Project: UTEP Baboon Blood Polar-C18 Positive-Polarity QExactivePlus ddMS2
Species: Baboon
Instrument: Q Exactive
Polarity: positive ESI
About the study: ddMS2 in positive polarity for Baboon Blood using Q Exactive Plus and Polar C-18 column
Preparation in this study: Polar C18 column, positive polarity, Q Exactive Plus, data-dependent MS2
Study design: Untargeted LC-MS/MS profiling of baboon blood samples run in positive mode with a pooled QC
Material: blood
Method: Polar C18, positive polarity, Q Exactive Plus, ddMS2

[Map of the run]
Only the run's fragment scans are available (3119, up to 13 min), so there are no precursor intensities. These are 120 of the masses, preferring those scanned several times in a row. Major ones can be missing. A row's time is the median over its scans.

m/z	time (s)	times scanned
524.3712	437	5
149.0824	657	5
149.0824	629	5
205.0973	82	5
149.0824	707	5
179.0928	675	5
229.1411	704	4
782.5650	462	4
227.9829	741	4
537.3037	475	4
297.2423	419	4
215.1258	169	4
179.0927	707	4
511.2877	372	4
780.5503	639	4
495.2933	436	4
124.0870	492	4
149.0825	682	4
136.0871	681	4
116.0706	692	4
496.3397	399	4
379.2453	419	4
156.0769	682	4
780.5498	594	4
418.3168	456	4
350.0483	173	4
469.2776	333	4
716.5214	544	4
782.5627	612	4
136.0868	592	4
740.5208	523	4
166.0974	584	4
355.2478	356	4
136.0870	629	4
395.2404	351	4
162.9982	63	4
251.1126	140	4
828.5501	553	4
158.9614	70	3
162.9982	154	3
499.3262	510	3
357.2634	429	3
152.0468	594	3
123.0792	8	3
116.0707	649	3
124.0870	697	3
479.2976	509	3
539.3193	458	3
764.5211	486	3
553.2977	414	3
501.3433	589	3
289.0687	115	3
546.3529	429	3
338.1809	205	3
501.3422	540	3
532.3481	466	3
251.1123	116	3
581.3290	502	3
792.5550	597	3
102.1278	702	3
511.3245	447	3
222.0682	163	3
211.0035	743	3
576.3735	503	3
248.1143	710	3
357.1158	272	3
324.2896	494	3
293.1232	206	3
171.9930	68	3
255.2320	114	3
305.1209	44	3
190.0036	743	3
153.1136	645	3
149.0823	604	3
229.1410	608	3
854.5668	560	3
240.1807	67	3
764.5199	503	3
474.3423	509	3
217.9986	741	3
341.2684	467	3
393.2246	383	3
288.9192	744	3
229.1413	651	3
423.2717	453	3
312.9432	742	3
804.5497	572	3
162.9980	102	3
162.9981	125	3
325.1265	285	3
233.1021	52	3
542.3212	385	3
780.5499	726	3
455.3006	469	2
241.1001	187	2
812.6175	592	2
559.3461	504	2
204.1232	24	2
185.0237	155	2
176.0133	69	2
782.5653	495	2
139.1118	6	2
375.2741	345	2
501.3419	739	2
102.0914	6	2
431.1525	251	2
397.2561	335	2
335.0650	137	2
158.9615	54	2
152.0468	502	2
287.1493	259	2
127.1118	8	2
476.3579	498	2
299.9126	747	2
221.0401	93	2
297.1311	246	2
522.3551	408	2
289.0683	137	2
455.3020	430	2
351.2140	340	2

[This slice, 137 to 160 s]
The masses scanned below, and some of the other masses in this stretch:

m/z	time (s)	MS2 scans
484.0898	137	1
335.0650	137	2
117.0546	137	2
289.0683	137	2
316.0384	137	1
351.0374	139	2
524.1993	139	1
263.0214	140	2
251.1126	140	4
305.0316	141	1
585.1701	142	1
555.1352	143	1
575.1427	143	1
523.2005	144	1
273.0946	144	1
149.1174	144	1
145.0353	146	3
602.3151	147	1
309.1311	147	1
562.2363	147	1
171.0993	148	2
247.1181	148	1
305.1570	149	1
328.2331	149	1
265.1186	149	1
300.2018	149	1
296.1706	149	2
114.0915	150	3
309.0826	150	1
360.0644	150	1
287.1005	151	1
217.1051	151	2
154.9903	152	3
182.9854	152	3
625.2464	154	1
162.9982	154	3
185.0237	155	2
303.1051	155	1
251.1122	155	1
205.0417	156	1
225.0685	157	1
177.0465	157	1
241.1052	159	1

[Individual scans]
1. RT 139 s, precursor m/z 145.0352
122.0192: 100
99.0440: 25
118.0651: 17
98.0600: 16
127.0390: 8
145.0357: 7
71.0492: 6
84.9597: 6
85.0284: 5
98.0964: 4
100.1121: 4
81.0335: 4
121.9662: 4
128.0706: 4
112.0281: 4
Fragments with one fitting formula: 99.0440 C5H7O2+, 85.0284 C4H5O2+, 71.0492 C4H7O+.

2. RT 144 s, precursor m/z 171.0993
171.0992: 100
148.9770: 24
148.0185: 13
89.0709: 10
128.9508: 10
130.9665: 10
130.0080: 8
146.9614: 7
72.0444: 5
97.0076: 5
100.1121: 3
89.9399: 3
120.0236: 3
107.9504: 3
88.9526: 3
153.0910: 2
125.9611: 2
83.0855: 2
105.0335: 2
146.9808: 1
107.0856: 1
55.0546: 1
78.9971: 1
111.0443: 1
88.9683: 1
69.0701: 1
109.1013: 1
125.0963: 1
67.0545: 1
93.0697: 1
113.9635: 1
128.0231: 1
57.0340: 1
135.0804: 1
Composition C7H16NaO3+; not identified further. This ion alone may not settle the call.

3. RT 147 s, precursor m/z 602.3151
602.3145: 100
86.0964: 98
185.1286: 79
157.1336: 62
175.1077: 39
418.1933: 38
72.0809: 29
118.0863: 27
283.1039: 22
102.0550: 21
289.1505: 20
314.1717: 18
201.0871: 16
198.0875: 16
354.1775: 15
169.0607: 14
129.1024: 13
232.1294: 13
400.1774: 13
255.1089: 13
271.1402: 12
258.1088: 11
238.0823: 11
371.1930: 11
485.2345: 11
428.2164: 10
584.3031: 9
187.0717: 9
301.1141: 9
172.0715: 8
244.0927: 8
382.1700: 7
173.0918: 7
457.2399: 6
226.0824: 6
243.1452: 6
C25H44N7O10+; most likely C25H43N7O10 as [M+H]+. No structure assigned.
Chance of each structure for C25H43N7O10 [M+H]+: CC(C)CC(N)C(=O)NC(C)C(=O)NC(CCC(=O)O)C(=O)NCC(=O)NCC(=O)NCC(=O)NC(C(=O)O)C(C)C (in silico) 0.11; not listed 0.89

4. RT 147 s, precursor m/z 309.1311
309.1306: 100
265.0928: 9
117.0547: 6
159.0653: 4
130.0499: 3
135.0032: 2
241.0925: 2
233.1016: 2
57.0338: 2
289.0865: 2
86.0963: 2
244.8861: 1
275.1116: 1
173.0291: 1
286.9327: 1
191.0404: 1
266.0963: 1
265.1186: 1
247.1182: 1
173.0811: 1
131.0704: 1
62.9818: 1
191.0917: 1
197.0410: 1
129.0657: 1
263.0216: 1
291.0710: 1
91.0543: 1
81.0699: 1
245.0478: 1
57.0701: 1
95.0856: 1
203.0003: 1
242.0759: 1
Fragments with one fitting formula: 159.0653 C7H11O4+, 130.0499 C5H8NO3+, 117.0547 C5H9O3+, 86.0963 C5H12N+, 57.0338 C3H5O+. Often a marker: 86.0963 (leucine or isoleucine immonium); isomers are possible. Ranked ion formulas (unconfirmed): C12H17N6O4+, score 0.13.

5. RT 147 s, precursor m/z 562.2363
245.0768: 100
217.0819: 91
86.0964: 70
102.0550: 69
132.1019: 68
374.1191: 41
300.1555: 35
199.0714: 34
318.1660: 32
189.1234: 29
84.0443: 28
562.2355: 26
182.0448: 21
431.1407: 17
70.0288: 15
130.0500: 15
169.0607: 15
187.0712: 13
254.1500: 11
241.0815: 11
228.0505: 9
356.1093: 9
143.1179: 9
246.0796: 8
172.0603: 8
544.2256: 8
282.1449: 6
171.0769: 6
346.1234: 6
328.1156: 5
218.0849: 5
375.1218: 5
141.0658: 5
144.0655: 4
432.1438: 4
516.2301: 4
C22H36N5O12+; most likely C22H35N5O12 as [M+H]+. No structure assigned. Likely class: Polypeptides.

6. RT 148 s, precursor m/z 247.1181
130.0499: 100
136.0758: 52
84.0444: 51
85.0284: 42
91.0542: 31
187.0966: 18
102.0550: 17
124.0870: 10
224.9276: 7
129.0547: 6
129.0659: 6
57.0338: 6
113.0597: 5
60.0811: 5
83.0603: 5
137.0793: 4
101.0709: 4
Losses from the precursor: C2H4O2 to 187.0966. Fragments with one fitting formula: 136.0758 C8H10NO+, 124.0870 C6H10N3+, 102.0550 C4H8NO2+, 85.0284 C4H5O2+, 84.0444 C4H6NO+. Often a marker: 136.0758 (tyrosine immonium), 85.0284 (the acylcarnitine marker), 84.0444 (glutamate or glutamine fragment); isomers are possible.

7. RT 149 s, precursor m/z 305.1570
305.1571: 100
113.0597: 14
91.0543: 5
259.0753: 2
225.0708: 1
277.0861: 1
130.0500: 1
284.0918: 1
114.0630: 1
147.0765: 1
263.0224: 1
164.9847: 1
Likely Hexaethylene glycol, OCCOCCOCCOCCOCCOCCO (C12H26O7, [M+Na]+). Likely class: Organooxygen compounds. This ion alone may not settle the call.

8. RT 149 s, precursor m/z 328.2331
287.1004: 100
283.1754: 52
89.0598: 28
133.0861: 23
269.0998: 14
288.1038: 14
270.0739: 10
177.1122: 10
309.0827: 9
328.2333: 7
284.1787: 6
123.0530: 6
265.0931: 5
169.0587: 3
Losses from the precursor: C2H7N to 283.1754. Ion formula probably C14H34NO7+. A better scan would help confirm this. Some main peaks are unassigned, so the spectrum may be mixed.

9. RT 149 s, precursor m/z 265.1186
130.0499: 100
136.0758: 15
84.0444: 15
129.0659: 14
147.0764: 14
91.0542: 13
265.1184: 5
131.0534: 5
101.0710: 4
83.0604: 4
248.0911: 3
[M+H]+, C13H16N2O4, N=C(O)CCC(N=C(O)Cc1ccccc1)C(=O)O, Phenylacetylglutamine [level 2]. (Organic acids and derivatives > Carboxylic acids and derivatives)

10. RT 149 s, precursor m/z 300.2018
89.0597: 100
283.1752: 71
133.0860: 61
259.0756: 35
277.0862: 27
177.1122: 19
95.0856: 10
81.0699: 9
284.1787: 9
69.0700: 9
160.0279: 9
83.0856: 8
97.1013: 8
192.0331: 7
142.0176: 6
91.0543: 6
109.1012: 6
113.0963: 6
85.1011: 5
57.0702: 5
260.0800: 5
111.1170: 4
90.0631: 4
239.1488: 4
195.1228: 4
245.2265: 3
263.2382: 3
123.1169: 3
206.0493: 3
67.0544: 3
Comes out with scan 7, and the two masses fit one molecule, C12H26O7, as [M+Na]+ there and [M+NH4]+ here. The ion is then C12H30NO7+.

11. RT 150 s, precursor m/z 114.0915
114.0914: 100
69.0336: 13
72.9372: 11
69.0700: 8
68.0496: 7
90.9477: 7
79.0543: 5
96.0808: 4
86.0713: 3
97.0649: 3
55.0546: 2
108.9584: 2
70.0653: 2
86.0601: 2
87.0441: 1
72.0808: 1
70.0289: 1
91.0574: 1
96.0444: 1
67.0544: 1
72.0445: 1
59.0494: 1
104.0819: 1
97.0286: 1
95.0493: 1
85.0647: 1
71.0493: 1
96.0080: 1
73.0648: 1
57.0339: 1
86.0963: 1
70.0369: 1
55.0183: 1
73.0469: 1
Losses from the precursor: H2O + NH3 to 79.0543, CH3NO to 69.0700, C2H7N to 69.0336, C2H6O to 68.0496. C6H12NO+; most likely C6H11NO as [M+H]+. No structure assigned.
Chance of each structure: Caprolactam, OC1=NCCCCC1 as [M+H]+ 0.19; Aminocaproic acid, NCCCCCC(=O)O as [M+H-H2O]+ 0.15; not listed 0.66

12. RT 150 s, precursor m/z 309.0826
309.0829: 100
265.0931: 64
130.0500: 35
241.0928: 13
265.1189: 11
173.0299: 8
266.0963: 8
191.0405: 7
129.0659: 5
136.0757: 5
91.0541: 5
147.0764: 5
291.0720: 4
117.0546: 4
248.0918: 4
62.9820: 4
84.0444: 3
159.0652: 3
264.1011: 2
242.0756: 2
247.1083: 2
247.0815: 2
Appears at about the same time as scan 9, and the two masses fit one molecule, C13H16N2O4, as [M+H]+ there and [M+2Na-H]+ here. Going by this scan only: Losses from the precursor: CO2 to 265.0931. Fragments with one fitting formula: 130.0500 C5H8NO3+, 129.0659 C5H9N2O2+, 117.0546 C5H9O3+, 91.0541 C7H7+. Ranked ion formulas (unconfirmed): C12H13N4O6+, score 0.67. The first would be C12H12N4O6 as [M+H]+.

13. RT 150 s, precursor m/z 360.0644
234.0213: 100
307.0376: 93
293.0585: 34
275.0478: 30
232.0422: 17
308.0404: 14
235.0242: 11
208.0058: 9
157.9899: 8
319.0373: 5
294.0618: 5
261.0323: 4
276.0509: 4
Reads as iron adduct ion (FeC15H18N3O4+).

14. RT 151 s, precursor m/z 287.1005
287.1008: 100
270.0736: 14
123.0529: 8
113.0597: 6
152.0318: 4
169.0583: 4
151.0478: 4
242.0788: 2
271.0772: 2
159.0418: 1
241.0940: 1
Elutes with scan 9, and together they fit one molecule, C13H16N2O4, as [M+H]+ there and [M+Na]+ here. Putatively Phenylacetylglutamine (C13H16N2O4, [M+Na]+): N=C(O)CCC(N=C(O)Cc1ccccc1)C(=O)O. Class: Organic acids and derivatives > Carboxylic acids and derivatives.

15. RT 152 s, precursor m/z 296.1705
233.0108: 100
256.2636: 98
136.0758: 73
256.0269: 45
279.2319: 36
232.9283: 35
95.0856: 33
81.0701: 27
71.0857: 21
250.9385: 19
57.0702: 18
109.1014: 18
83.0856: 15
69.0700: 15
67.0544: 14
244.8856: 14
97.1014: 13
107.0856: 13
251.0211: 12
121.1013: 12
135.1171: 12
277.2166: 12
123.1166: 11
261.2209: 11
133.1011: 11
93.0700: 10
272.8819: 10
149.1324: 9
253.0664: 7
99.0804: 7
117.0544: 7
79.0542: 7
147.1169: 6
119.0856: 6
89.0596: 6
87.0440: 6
Ion formula probably C12H26NO7+. This spectrum alone may not be enough to confirm it. Some main peaks are unassigned, so the spectrum may be mixed.

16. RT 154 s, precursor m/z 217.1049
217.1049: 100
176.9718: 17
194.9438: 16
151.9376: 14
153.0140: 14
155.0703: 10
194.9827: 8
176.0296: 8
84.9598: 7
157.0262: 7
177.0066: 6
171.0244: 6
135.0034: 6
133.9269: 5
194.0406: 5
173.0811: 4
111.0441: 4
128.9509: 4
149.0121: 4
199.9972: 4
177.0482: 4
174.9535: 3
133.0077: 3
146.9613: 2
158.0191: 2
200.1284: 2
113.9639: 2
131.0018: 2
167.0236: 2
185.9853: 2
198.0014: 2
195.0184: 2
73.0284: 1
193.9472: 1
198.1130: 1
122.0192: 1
Unknown.

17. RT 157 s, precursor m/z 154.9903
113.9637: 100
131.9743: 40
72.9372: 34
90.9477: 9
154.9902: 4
Likely inorganic or metal-containing ion.

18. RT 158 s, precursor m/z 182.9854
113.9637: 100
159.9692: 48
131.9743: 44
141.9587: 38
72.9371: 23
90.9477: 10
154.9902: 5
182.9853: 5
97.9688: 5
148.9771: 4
Likely inorganic or metal-containing ion.

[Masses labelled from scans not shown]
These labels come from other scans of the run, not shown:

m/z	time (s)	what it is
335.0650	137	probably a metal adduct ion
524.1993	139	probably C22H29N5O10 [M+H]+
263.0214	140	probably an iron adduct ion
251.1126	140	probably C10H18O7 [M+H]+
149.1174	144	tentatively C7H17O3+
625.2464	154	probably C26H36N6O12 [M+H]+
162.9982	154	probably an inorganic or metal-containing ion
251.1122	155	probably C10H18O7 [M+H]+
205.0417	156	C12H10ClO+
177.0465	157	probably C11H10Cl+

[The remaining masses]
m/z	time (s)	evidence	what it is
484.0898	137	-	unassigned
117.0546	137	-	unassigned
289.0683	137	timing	probably [M+K]+ of the molecule that gives 251.1126 (C10H18O7)
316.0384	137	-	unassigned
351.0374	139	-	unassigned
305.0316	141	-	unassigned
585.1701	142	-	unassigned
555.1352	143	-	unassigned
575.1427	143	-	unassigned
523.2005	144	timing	probably [2M+Na]+ of the molecule that gives 251.1126 (C10H18O7)
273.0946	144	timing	probably [M+Na]+ of the molecule that gives 251.1126 (C10H18O7)
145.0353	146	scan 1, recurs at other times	unassigned (perhaps background, or a peak's tail)
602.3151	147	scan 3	probably C25H43N7O10 [M+H]+
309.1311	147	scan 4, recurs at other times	unassigned (perhaps background, or a peak's tail)
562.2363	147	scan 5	probably C22H35N5O12 [M+H]+
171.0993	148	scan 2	probably C7H16NaO3+
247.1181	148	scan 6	unassigned
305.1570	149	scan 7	likely Hexaethylene glycol, C12H26O7 [M+Na]+, usually a lab contaminant
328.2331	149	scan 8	tentatively C14H34NO7+ (the spectrum may be mixed)
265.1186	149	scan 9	putatively Phenylacetylglutamine, C13H16N2O4 [M+H]+
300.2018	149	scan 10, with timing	probably [M+NH4]+ of the molecule that gives 305.1570 (likely Hexaethylene glycol), usually a lab contaminant
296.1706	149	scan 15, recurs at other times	tentatively C12H26NO7+ (the spectrum may be mixed) (perhaps background, or a peak's tail)
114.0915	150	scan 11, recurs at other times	probably C6H11NO [M+H]+ (perhaps background, or a peak's tail)
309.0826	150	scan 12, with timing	probably [M+2Na-H]+ of the molecule that gives 265.1186 (putatively Phenylacetylglutamine)
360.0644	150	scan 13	probably an iron adduct ion
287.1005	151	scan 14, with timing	probably [M+Na]+ of the molecule that gives 265.1186 (putatively Phenylacetylglutamine)
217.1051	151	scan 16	unassigned
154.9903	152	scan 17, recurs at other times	probably an inorganic or metal-containing ion (perhaps background, or a peak's tail)
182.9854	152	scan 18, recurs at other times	probably an inorganic or metal-containing ion (perhaps background, or a peak's tail)
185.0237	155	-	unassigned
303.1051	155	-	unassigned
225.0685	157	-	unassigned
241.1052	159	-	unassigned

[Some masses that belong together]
- At 140 s, 4 masses probably come from one molecule, C10H18O7: 251.1126 [M+H]+, 273.0946 [M+Na]+, 289.0683 [M+K]+ and 523.2005 [2M+Na]+.
- At 149 s, 2 masses probably come from one molecule, likely Hexaethylene glycol (C12H26O7), usually a lab contaminant: 305.1570 [M+Na]+ and 300.2018 [M+NH4]+.
- At 149 s, 3 masses probably come from one molecule, putatively Phenylacetylglutamine (C13H16N2O4): 265.1186 [M+H]+, 287.1005 [M+Na]+ and 309.0826 [M+2Na-H]+.